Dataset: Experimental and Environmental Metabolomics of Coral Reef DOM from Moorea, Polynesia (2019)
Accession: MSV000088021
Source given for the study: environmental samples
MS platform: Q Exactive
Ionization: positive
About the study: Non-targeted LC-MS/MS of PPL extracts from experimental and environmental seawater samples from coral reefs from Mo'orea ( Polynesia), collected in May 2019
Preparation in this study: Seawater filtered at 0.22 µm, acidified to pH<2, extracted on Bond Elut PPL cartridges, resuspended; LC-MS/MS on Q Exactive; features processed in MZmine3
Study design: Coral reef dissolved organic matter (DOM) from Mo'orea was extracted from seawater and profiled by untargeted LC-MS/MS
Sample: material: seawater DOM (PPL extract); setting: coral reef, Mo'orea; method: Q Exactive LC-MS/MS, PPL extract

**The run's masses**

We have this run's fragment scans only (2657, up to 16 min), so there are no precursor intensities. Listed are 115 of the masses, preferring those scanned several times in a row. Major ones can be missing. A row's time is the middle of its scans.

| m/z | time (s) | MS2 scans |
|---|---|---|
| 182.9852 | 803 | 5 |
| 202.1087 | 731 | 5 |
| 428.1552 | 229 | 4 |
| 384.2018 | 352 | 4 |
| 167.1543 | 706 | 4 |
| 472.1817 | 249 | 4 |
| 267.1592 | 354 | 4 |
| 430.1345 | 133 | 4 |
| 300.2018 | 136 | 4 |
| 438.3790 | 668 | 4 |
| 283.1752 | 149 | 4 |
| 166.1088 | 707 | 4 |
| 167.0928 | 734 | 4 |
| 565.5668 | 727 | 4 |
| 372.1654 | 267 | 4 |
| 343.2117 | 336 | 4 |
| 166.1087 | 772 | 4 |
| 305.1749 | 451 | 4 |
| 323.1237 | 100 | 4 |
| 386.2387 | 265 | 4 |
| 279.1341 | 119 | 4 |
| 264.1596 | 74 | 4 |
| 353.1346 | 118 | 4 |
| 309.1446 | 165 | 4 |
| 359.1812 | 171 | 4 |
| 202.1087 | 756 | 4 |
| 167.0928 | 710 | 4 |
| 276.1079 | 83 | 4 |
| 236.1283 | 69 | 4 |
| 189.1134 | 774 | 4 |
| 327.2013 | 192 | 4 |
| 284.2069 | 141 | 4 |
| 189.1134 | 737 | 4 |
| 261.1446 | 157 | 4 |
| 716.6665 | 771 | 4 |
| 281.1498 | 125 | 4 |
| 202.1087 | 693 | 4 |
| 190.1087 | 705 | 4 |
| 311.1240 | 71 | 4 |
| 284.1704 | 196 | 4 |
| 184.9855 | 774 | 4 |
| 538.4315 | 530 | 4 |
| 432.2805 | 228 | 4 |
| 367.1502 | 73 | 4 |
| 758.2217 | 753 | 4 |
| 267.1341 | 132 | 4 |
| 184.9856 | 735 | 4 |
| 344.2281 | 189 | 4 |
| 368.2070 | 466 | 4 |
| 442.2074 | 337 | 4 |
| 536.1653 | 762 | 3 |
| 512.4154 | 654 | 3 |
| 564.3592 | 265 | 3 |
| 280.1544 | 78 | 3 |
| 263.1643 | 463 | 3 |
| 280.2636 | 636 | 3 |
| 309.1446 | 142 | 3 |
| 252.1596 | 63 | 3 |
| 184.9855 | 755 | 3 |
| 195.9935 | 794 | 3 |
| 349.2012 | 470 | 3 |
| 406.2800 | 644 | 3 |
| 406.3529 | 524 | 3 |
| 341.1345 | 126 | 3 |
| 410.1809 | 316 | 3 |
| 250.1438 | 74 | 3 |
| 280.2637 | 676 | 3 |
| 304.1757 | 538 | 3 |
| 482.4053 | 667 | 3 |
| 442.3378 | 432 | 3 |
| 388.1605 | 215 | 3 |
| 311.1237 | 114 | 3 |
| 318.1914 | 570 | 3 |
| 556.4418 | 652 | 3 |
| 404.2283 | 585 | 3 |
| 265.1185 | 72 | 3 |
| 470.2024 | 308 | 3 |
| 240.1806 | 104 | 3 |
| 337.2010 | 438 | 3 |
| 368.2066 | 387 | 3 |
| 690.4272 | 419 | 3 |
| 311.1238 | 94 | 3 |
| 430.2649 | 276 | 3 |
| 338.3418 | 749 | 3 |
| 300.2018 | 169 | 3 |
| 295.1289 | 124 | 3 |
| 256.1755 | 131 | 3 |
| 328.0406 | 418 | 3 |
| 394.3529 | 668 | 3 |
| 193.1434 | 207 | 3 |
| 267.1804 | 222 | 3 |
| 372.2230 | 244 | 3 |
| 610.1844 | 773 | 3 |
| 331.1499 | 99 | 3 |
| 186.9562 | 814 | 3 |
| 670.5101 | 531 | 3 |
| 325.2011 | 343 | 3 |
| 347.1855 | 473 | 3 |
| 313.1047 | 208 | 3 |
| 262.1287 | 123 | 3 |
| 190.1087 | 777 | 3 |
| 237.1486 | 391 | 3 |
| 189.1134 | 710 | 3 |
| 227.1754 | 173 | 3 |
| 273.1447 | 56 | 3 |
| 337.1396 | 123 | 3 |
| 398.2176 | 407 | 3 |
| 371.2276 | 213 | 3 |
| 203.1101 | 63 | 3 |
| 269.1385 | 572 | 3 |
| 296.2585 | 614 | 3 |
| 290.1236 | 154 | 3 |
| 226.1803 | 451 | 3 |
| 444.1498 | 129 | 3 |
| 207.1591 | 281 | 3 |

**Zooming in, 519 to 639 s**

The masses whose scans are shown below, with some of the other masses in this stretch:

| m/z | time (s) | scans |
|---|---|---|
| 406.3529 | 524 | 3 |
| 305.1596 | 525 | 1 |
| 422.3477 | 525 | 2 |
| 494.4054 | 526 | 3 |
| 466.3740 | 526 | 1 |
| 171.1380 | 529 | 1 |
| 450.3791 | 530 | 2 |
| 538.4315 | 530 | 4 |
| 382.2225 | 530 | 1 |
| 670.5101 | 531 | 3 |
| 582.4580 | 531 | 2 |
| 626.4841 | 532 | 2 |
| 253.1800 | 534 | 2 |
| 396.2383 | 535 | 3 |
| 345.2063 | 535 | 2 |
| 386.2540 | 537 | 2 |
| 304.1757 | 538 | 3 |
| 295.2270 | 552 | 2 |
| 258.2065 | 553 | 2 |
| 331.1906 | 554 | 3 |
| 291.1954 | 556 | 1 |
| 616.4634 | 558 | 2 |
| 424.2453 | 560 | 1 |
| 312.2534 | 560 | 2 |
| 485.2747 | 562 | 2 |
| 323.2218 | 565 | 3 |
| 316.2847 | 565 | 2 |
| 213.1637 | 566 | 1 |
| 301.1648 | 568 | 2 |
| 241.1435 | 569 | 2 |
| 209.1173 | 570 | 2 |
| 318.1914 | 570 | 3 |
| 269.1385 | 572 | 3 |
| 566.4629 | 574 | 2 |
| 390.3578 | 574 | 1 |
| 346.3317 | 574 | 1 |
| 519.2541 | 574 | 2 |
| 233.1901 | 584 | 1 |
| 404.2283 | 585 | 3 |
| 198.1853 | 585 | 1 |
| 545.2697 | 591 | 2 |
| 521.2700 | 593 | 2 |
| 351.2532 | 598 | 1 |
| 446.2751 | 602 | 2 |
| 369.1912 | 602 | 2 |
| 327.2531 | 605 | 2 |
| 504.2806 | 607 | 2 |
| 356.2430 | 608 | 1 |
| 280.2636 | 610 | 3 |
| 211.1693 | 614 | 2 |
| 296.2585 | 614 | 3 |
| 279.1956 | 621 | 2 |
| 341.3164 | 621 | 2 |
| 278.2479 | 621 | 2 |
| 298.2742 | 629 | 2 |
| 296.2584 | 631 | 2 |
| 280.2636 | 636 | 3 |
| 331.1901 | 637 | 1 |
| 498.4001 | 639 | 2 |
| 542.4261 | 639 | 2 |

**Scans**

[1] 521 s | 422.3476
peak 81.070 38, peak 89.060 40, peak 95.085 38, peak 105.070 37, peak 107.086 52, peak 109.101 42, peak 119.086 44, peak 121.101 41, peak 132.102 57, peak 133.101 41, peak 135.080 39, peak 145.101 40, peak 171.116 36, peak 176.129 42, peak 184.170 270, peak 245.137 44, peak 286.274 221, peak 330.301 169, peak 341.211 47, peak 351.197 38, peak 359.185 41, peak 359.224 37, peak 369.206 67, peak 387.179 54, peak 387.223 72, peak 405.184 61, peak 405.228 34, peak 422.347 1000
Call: Ion C22H48NO6+, likely [M+H]+ of C22H47NO6; structure open. This scan alone may not settle the call.
Peak formulas, by exact mass:
422.347 C22H48NO6+ (precursor)
330.301 C19H40NO3+ (loss of C3H8O3)
286.274 C17H36NO2+
184.170 C11H22NO+
176.129 C8H18NO3+
171.116 C13H15+
145.101 C11H13+
135.080 C9H11O+
133.101 C10H13+
132.102 C6H14NO2+
121.101 C9H13+
119.086 C9H11+
109.101 C8H13+
107.086 C8H11+
105.070 C8H9+
95.085 C7H11+
81.070 C6H9+

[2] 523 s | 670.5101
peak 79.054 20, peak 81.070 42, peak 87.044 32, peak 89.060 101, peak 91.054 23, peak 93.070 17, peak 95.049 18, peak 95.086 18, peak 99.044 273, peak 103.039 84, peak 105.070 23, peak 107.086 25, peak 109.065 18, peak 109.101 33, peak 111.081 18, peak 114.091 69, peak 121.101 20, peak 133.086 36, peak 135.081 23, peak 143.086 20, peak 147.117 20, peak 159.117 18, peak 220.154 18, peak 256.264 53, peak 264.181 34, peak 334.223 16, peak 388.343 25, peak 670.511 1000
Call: Best ion formula, uncertain: C34H72NO11+. This scan alone may not settle the call.
Ranked candidates for C34H71NO11 [M+H]+:
CCCCCCCCCCCCN(CCOCCO)CCOCCOCCOCCOCCOCCOCCOCCOCCO (in silico) 0.06
CCCCCCCCCCCCN(CCOCCOCCO)CCOCCOCCOCCOCCOCCOCCOCCO (in silico) 0.05
something else 0.89
Peak formulas, by exact mass:
670.511 C34H72NO11+ (precursor)
388.343 C22H46NO4+
334.223 C16H32NO6+
264.181 C12H26NO5+
256.264 C16H34NO+
220.154 C10H22NO4+
159.117 C12H15+
147.117 C11H15+
143.086 C11H11+
135.081 C9H11O+
133.086 C6H13O3+
121.101 C9H13+
114.091 C6H12NO+
111.081 C7H11O+
109.101 C8H13+
109.065 C7H9O+
107.086 C8H11+
105.070 C8H9+
103.039 C4H7O3+
99.044 C5H7O2+
95.086 C7H11+
95.049 C6H7O+
93.070 C7H9+
91.054 C7H7+
89.060 C4H9O2+
87.044 C4H7O2+
81.070 C6H9+
79.054 C6H7+

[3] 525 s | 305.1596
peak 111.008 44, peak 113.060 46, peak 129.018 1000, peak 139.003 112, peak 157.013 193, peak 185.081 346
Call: Tentatively 1,3-Dibutyl citrate, CCCCOC(=O)CC(O)(CC(=O)OCCCC)C(=O)O or a related isomer (C14H24O7, [M+H]+).
Peak formulas, by exact mass:
185.081 C9H13O4+
157.013 C6H5O5+
129.018 C5H5O4+
113.060 C6H9O2+
111.008 C5H3O3+

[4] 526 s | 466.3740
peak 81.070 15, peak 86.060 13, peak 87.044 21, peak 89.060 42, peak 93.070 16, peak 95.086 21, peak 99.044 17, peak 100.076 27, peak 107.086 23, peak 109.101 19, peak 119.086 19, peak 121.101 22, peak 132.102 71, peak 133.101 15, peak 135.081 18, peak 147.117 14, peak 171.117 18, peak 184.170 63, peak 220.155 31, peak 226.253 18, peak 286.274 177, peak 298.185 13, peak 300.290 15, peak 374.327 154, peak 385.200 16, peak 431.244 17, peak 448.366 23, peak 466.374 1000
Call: Best ion formula, uncertain: C24H52NO7+. This spectrum alone may not be enough to confirm it.
Peak formulas, by exact mass:
466.374 C24H52NO7+ (precursor)
374.327 C21H44NO4+ (loss of C3H8O3)
300.290 C18H38NO2+
298.185 C12H28NO7+
286.274 C17H36NO2+
226.253 C15H32N+
220.155 C10H22NO4+
184.170 C11H22NO+
171.117 C13H15+
147.117 C11H15+
135.081 C9H11O+
133.101 C10H13+
121.101 C9H13+
119.086 C9H11+
109.101 C8H13+
107.086 C8H11+
99.044 C5H7O2+
95.086 C7H11+
93.070 C7H9+
87.044 C4H7O2+
81.070 C6H9+

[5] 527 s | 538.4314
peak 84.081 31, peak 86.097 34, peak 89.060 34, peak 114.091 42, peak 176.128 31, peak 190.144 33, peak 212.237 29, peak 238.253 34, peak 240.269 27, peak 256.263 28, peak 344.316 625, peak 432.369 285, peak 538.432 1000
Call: Ion C28H60NO8+, likely [M+H]+ of C28H59NO8; structure open.
Ranked candidates for C28H59NO8 [M+H]+:
CCCCCCCCCCCCN(CCOCCOCCOCCO)CCOCCOCCOCCO 0.17
CCCCCCCCCCCCN(CCOCCOCCO)CCOCCOCCOCCOCCO (in silico) 0.15
something else 0.68
Peak formulas, by exact mass:
538.432 C28H60NO8+ (precursor)
432.369 C24H50NO5+
344.316 C20H42NO3+
256.263 C16H34NO+
240.269 C16H34N+
238.253 C16H32N+
212.237 C14H30N+
190.144 C9H20NO3+
176.128 C8H18NO3+
114.091 C6H12NO+
86.097 C5H12N+
84.081 C5H10N+

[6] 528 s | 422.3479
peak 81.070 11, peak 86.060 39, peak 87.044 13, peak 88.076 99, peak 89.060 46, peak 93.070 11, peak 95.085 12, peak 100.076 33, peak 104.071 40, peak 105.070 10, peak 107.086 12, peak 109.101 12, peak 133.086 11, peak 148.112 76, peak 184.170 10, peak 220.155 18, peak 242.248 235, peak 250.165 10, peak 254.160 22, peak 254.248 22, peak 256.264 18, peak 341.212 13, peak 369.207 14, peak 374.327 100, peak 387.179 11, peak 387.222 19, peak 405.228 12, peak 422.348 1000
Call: Best ion formula, uncertain: C22H48NO6+.
Peak formulas, by exact mass:
422.348 C22H48NO6+ (precursor)
374.327 C21H44NO4+ (loss of CH4O2)
256.264 C16H34NO+
254.160 C10H24NO6+
250.165 C11H24NO5+
242.248 C15H32NO+
220.155 C10H22NO4+
184.170 C11H22NO+
148.112 C10H14N+
109.101 C8H13+
107.086 C8H11+
105.070 C8H9+
104.071 C4H10NO2+
100.076 C5H10NO+
95.085 C7H11+
93.070 C7H9+
88.076 C4H10NO+
87.044 C4H7O2+
86.060 C4H8NO+
81.070 C6H9+

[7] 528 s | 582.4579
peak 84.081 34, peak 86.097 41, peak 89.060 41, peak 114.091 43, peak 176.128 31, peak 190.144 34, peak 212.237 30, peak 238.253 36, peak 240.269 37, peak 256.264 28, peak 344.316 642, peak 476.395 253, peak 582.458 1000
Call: Ion C30H64NO9+, likely [M+H]+ of C30H63NO9; structure open.
Ranked candidates for C30H63NO9 [M+H]+:
CCCCCCCCCCCCN(CCOCCOCCO)CCOCCOCCOCCOCCOCCO (in silico) 0.22
something else 0.78
Peak formulas, by exact mass:
582.458 C30H64NO9+ (precursor)
476.395 C26H54NO6+
344.316 C20H42NO3+
256.264 C16H34NO+
240.269 C16H34N+
238.253 C16H32N+
212.237 C14H30N+
190.144 C9H20NO3+
176.128 C8H18NO3+
114.091 C6H12NO+
89.060 C4H9O2+
86.097 C5H12N+
84.081 C5H10N+

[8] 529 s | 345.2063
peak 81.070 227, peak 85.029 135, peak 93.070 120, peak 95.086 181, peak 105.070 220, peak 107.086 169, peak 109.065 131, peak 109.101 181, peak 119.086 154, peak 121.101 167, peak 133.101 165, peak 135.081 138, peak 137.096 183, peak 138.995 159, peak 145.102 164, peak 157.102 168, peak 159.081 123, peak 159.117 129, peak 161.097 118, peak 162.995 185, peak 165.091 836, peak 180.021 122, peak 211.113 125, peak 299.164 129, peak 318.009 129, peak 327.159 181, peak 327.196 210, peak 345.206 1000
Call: Ion formula C21H29O4+; adduct and structure open.
Peak formulas, by exact mass:
345.206 C21H29O4+ (precursor)
327.196 C21H27O3+ (loss of H2O)
299.164 C19H23O3+ (loss of C2H6O)
211.113 C15H15O+
165.091 C10H13O2+
161.097 C11H13O+
159.117 C12H15+
159.081 C11H11O+
157.102 C12H13+
145.102 C11H13+
137.096 C9H13O+
135.081 C9H11O+
133.101 C10H13+
121.101 C9H13+
119.086 C9H11+
109.101 C8H13+
109.065 C7H9O+
107.086 C8H11+
105.070 C8H9+
95.086 C7H11+
93.070 C7H9+
85.029 C4H5O2+
81.070 C6H9+

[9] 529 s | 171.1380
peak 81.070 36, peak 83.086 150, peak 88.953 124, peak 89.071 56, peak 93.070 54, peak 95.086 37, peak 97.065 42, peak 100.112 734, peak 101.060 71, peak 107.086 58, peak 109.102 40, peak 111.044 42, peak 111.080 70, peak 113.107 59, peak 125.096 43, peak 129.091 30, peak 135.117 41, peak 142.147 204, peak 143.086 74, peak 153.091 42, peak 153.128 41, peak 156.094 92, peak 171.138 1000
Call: Ion C10H19O2+, likely [M+H]+ of C10H18O2; structure open.

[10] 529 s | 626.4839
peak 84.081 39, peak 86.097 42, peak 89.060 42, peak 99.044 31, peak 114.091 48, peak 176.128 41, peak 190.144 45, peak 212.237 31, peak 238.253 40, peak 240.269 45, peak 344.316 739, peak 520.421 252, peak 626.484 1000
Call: Best ion formula, uncertain: C32H68NO10+.
Ranked candidates for C32H67NO10 [M+H]+:
CCCCCCCCCCCCN(CCOCCOCCO)CCOCCOCCOCCOCCOCCOCCO (in silico) 0.19
something else 0.81
Peak formulas, by exact mass:
626.484 C32H68NO10+ (precursor)
520.421 C28H58NO7+
344.316 C20H42NO3+
240.269 C16H34N+
238.253 C16H32N+
212.237 C14H30N+
190.144 C9H20NO3+
176.128 C8H18NO3+
114.091 C6H12NO+
99.044 C5H7O2+
89.060 C4H9O2+
86.097 C5H12N+
84.081 C5H10N+

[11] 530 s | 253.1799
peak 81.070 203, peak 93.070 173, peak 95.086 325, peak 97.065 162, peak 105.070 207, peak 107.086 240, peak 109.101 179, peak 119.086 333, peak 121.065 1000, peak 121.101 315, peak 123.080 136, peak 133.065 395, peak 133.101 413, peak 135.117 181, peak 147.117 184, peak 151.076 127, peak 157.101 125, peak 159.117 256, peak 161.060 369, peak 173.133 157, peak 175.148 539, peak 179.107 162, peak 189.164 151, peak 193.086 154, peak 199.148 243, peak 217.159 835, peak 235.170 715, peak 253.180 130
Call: Ion C15H25O3+, likely [M+H]+ of C15H24O3; structure open.
Peak formulas, by exact mass:
253.180 C15H25O3+ (precursor)
235.170 C15H23O2+ (loss of H2O)
217.159 C15H21O+ (loss of 2 H2O)
199.148 C15H19+ (loss of 3 H2O)
189.164 C14H21+ (loss of CH2O2 + H2O)
179.107 C11H15O2+ (loss of C4H10O)
175.148 C13H19+ (loss of C2H6O3)
173.133 C13H17+
159.117 C12H15+
157.101 C12H13+
151.076 C9H11O2+
147.117 C11H15+
135.117 C10H15+
133.101 C10H13+
133.065 C9H9O+
123.080 C8H11O+
121.101 C9H13+
121.065 C8H9O+
119.086 C9H11+
109.101 C8H13+
107.086 C8H11+
105.070 C8H9+
97.065 C6H9O+
95.086 C7H11+
93.070 C7H9+
81.070 C6H9+

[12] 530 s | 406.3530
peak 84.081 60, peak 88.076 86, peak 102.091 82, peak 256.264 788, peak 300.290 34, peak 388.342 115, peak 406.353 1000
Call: Ion formula C22H48NO5+; adduct and structure open.
Peak formulas, by exact mass:
406.353 C22H48NO5+ (precursor)
388.342 C22H46NO4+ (loss of H2O)
300.290 C18H38NO2+
256.264 C16H34NO+
102.091 C5H12NO+
88.076 C4H10NO+
84.081 C5H10N+

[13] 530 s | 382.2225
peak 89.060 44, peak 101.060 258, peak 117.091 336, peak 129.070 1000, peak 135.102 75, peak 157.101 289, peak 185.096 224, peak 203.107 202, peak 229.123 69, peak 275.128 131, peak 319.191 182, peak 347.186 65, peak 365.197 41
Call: Ion C20H32NO6+, likely [M+NH4]+ of C20H28O6; structure open.
Peak formulas, by exact mass:
365.197 C20H29O6+ (loss of NH3)
347.186 C20H27O5+ (loss of H2O + NH3)
319.191 C19H27O4+ (loss of CH5NO2)
203.107 C13H15O2+
185.096 C13H13O+
157.101 C12H13+
135.102 C6H15O3+
129.070 C10H9+
117.091 C6H13O2+
101.060 C5H9O2+
89.060 C4H9O2+

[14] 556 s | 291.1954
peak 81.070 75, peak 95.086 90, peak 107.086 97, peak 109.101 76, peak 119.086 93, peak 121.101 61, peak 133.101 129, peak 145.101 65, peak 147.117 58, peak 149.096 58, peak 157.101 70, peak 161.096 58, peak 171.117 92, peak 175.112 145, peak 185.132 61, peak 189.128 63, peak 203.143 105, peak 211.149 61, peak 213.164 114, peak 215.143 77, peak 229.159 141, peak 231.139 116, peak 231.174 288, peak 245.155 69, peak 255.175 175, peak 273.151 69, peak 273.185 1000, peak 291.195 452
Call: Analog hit: parthenolide | C=C1C(=O)OC2C1CCC(C)=CCCC1(C)OC21 | [M+H]+ | delta +42.0470 | +C3H6. Formula C18H26O3, [M+H]+. Treat the relationship as a lead only.
Peak formulas, by exact mass:
291.195 C18H27O3+ (precursor)
273.185 C18H25O2+ (loss of H2O)
255.175 C18H23O+ (loss of 2 H2O)
231.174 C16H23O+ (loss of C2H4O2)
231.139 C15H19O2+ (loss of C3H8O)
215.143 C15H19O+ (loss of C3H8O2)
213.164 C16H21+ (loss of C2H6O3)
203.143 C14H19O+ (loss of C4H8O2)
189.128 C13H17O+
185.132 C14H17+
175.112 C12H15O+
171.117 C13H15+
161.096 C11H13O+
157.101 C12H13+
147.117 C11H15+
145.101 C11H13+
133.101 C10H13+
121.101 C9H13+
119.086 C9H11+
109.101 C8H13+
107.086 C8H11+
95.086 C7H11+
81.070 C6H9+

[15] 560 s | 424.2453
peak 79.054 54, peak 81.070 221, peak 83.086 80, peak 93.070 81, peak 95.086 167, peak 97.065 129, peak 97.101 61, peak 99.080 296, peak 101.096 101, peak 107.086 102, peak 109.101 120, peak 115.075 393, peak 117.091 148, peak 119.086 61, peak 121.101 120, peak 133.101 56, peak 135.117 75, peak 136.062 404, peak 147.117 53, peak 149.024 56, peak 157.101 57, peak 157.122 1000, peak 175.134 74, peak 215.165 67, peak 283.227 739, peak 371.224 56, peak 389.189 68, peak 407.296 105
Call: lysophosphatidylethanolamine; LPE 14:1; C19H38NO7P; [M+H]+.
Peak formulas, by exact mass:
283.227 C17H31O3+
215.165 C12H23O3+
175.134 C9H19O3+
157.122 C9H17O2+
157.101 C12H13+
149.024 C8H5O3+
147.117 C11H15+
135.117 C10H15+
133.101 C10H13+
121.101 C9H13+
119.086 C9H11+
117.091 C6H13O2+
115.075 C6H11O2+
109.101 C8H13+
107.086 C8H11+
101.096 C6H13O+
99.080 C6H11O+
97.101 C7H13+
97.065 C6H9O+
95.086 C7H11+
93.070 C7H9+
83.086 C6H11+
81.070 C6H9+
79.054 C6H7+

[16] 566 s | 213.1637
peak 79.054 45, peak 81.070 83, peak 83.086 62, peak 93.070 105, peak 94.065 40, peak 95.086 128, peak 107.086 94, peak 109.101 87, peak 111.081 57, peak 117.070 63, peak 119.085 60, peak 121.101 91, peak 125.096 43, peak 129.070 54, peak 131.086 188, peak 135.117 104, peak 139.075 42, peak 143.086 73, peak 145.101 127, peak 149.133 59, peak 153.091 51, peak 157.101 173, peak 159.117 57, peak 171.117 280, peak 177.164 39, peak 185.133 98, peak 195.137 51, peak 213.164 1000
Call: Ion formula C16H21+; adduct and structure open.
Peak formulas, by exact mass:
213.164 C16H21+ (precursor)
185.133 C14H17+ (loss of C2H4)
171.117 C13H15+ (loss of C3H6)
159.117 C12H15+ (loss of C4H6)
157.101 C12H13+ (loss of C4H8)
149.133 C11H17+ (loss of C5H4)
145.101 C11H13+ (loss of C5H8)
143.086 C11H11+ (loss of C5H10)
135.117 C10H15+ (loss of C6H6)
131.086 C10H11+ (loss of C6H10)
129.070 C10H9+ (loss of C6H12)
121.101 C9H13+ (loss of C7H8)
119.085 C9H11+ (loss of C7H10)
117.070 C9H9+ (loss of C7H12)
109.101 C8H13+
107.086 C8H11+
95.086 C7H11+
93.070 C7H9+
83.086 C6H11+
81.070 C6H9+
79.054 C6H7+

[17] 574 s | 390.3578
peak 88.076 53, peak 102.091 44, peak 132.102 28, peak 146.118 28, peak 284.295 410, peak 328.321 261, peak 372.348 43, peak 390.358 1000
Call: Best ion formula, uncertain: C22H48NO4+.
Ranked candidates for C22H47NO4 [M+H]+:
CCCCCCCCCCCCCCN(CCOCCO)CCOCCO 0.26
something else 0.74
Peak formulas, by exact mass:
390.358 C22H48NO4+ (precursor)
372.348 C22H46NO3+ (loss of H2O)
328.321 C20H42NO2+ (loss of C2H6O2)
284.295 C18H38NO+
146.118 C7H16NO2+
132.102 C6H14NO2+
102.091 C5H12NO+
88.076 C4H10NO+

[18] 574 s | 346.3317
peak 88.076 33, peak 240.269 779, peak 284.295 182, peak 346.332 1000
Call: Ion C20H44NO3+, likely [M+H]+ of C20H43NO3; structure open.
Ranked candidates for C20H43NO3 [M+H]+:
2-[2-(2-hydroxyethoxy)ethyl-tetradecylamino]ethanol, CCCCCCCCCCCCCCN(CCO)CCOCCO 0.46
something else 0.54
Peak formulas, by exact mass:
346.332 C20H44NO3+ (precursor)
284.295 C18H38NO+ (loss of C2H6O2)
240.269 C16H34N+
88.076 C4H10NO+

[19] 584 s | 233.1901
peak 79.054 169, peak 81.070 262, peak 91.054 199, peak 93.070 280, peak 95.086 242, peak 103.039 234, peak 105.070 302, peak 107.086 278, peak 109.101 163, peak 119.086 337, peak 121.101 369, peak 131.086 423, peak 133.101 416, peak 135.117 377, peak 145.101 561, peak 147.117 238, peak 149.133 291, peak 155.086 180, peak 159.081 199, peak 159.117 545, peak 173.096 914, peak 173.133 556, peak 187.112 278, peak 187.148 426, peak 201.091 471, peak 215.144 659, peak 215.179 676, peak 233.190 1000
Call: Ion formula C16H25O+; adduct and structure open. This ion alone may not settle the call.
Peak formulas, by exact mass:
233.190 C16H25O+ (precursor)
215.179 C16H23+ (loss of H2O)
187.148 C14H19+ (loss of C2H6O)
173.133 C13H17+ (loss of C3H8O)
159.117 C12H15+ (loss of C4H10O)
149.133 C11H17+ (loss of C5H8O)
147.117 C11H15+ (loss of C5H10O)
145.101 C11H13+ (loss of C5H12O)
135.117 C10H15+ (loss of C6H10O)
133.101 C10H13+
131.086 C10H11+
121.101 C9H13+
119.086 C9H11+
109.101 C8H13+
107.086 C8H11+
105.070 C8H9+
95.086 C7H11+
93.070 C7H9+
91.054 C7H7+
81.070 C6H9+
79.054 C6H7+

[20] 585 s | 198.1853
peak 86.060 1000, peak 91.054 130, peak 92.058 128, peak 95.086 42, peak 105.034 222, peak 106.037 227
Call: Tentative formulas, best first: C12H24NO+ 0.79. The first would be C12H23NO as [M+H]+. Under C12H24NO+: peaks explained: 95.086 C7H11+, 91.054 C7H7+, 86.060 C4H8NO+.

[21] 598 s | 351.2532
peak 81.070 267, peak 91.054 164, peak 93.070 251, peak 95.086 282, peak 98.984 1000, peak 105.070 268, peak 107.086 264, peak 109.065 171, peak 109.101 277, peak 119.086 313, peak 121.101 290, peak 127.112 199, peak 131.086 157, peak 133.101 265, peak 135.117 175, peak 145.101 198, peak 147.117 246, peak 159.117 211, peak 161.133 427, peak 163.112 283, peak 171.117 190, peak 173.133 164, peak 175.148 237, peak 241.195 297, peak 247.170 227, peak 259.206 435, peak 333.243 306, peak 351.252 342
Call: Ion formula C21H35O4+; adduct and structure open.
Peak formulas, by exact mass:
351.252 C21H35O4+ (precursor)
333.243 C21H33O3+ (loss of H2O)
259.206 C18H27O+ (loss of C3H8O3)
247.170 C16H23O2+
241.195 C18H25+
175.148 C13H19+
173.133 C13H17+
171.117 C13H15+
163.112 C11H15O+
161.133 C12H17+
159.117 C12H15+
147.117 C11H15+
145.101 C11H13+
135.117 C10H15+
133.101 C10H13+
131.086 C10H11+
127.112 C8H15O+
121.101 C9H13+
119.086 C9H11+
109.101 C8H13+
109.065 C7H9O+
107.086 C8H11+
105.070 C8H9+
95.086 C7H11+
93.070 C7H9+
91.054 C7H7+
81.070 C6H9+

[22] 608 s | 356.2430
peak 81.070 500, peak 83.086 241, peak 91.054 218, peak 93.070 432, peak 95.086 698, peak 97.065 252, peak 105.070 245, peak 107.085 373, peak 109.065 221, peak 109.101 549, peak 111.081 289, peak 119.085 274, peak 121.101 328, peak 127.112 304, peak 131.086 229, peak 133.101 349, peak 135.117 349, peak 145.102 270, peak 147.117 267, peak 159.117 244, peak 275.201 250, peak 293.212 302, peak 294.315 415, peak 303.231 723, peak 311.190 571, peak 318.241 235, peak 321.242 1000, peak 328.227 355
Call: Ion C19H34NO5+, likely [M+NH4]+ of C19H30O5; structure open.
Peak formulas, by exact mass:
293.212 C18H29O3+ (loss of CH5NO2)
275.201 C18H27O2+
159.117 C12H15+
147.117 C11H15+
145.102 C11H13+
135.117 C10H15+
133.101 C10H13+
131.086 C10H11+
127.112 C8H15O+
121.101 C9H13+
119.085 C9H11+
111.081 C7H11O+
109.101 C8H13+
109.065 C7H9O+
107.085 C8H11+
105.070 C8H9+
97.065 C6H9O+
95.086 C7H11+
93.070 C7H9+
91.054 C7H7+
83.086 C6H11+
81.070 C6H9+

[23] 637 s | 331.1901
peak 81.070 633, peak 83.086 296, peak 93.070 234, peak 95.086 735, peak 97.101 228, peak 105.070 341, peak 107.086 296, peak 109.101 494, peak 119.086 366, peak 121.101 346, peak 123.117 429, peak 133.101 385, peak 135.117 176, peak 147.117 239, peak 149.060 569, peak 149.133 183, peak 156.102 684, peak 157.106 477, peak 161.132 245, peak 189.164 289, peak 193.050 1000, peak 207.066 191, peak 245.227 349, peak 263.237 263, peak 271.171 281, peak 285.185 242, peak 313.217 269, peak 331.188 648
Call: Precursor loses CH2O2 to 285.185. Fragments with one fitting formula: 161.132 C12H17+, 156.102 C8H14NO2+, 149.133 C11H17+, 147.117 C11H15+, 135.117 C10H15+, 133.101 C10H13+, 123.117 C9H15+, 121.101 C9H13+, 119.086 C9H11+, 109.101 C8H13+, 107.086 C8H11+, 105.070 C8H9+, 97.101 C7H13+, 95.086 C7H11+, 93.070 C7H9+, 83.086 C6H11+, 81.070 C6H9+.

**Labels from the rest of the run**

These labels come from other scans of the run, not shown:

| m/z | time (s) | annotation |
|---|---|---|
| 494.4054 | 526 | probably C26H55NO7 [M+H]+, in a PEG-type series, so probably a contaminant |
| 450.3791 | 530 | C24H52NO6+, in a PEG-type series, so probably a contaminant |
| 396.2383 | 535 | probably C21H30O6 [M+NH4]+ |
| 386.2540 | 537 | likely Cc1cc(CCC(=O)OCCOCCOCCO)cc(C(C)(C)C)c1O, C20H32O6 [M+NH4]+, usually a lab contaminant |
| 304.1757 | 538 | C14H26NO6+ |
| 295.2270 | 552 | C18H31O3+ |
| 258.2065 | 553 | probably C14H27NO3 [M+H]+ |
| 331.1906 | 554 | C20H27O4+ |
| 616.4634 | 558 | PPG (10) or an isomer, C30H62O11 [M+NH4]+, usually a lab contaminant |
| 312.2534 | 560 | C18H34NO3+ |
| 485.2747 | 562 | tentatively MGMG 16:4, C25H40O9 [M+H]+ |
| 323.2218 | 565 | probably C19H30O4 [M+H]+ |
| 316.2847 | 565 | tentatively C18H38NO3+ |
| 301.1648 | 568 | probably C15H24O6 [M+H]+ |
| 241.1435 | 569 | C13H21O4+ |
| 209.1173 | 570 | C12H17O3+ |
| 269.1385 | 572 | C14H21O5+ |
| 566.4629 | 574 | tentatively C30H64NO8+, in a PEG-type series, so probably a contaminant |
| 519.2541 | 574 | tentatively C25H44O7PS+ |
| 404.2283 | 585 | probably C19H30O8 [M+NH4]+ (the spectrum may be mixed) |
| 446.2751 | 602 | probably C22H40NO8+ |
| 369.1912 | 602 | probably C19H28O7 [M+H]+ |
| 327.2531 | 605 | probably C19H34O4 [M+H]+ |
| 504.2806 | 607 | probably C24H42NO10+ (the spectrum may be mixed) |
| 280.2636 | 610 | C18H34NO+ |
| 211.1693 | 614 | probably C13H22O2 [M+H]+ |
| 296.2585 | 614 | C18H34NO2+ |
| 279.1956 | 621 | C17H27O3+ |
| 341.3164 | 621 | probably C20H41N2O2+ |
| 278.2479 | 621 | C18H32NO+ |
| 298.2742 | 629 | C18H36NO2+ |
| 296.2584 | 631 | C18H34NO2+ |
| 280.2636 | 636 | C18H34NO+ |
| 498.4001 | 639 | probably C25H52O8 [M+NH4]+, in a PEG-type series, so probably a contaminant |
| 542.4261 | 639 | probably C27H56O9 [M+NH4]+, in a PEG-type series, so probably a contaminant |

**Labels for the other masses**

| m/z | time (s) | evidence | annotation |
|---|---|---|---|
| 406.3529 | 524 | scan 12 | C22H48NO5+, in a PEG-type series, so probably a contaminant |
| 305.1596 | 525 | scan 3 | tentatively 1,3-Dibutyl citrate or an isomer, C14H24O7 [M+H]+, usually a lab contaminant |
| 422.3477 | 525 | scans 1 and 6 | probably C22H47NO6 [M+H]+ |
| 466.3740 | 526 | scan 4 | tentatively C24H52NO7+ |
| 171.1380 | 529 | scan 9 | probably C10H18O2 [M+H]+ |
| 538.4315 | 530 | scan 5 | probably C28H59NO8 [M+H]+, in a PEG-type series, so probably a contaminant |
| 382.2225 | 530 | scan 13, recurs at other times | probably C20H28O6 [M+NH4]+ (perhaps background, or a peak's tail) |
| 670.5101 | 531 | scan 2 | tentatively C34H72NO11+, in a PEG-type series, so probably a contaminant |
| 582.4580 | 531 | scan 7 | probably C30H63NO9 [M+H]+, in a PEG-type series, so probably a contaminant |
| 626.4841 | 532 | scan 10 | tentatively C32H68NO10+, in a PEG-type series, so probably a contaminant |
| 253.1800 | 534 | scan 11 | probably C15H24O3 [M+H]+ |
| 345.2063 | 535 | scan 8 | C21H29O4+ |
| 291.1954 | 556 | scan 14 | probably C18H26O3 [M+H]+ |
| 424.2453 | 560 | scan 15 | LPE 14:1, C19H38NO7P [M+H]+ |
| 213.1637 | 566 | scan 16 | C16H21+ |
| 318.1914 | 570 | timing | probably [M+NH4]+ of the molecule that gives 301.1648 (C15H24O6) |
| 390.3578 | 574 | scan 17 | tentatively C22H48NO4+, in a PEG-type series, so probably a contaminant |
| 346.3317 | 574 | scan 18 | probably C20H43NO3 [M+H]+, in a PEG-type series, so probably a contaminant |
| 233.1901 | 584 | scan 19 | probably C16H25O+ |
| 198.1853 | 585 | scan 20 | not assigned |
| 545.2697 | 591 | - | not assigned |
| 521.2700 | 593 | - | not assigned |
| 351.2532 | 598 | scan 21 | C21H35O4+ |
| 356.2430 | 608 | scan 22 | probably C19H30O5 [M+NH4]+ |
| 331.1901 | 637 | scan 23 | not assigned |

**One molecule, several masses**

- At 568 s, 2 masses probably come from one molecule, C15H24O6: 301.1648 [M+H]+ and 318.1914 [M+NH4]+.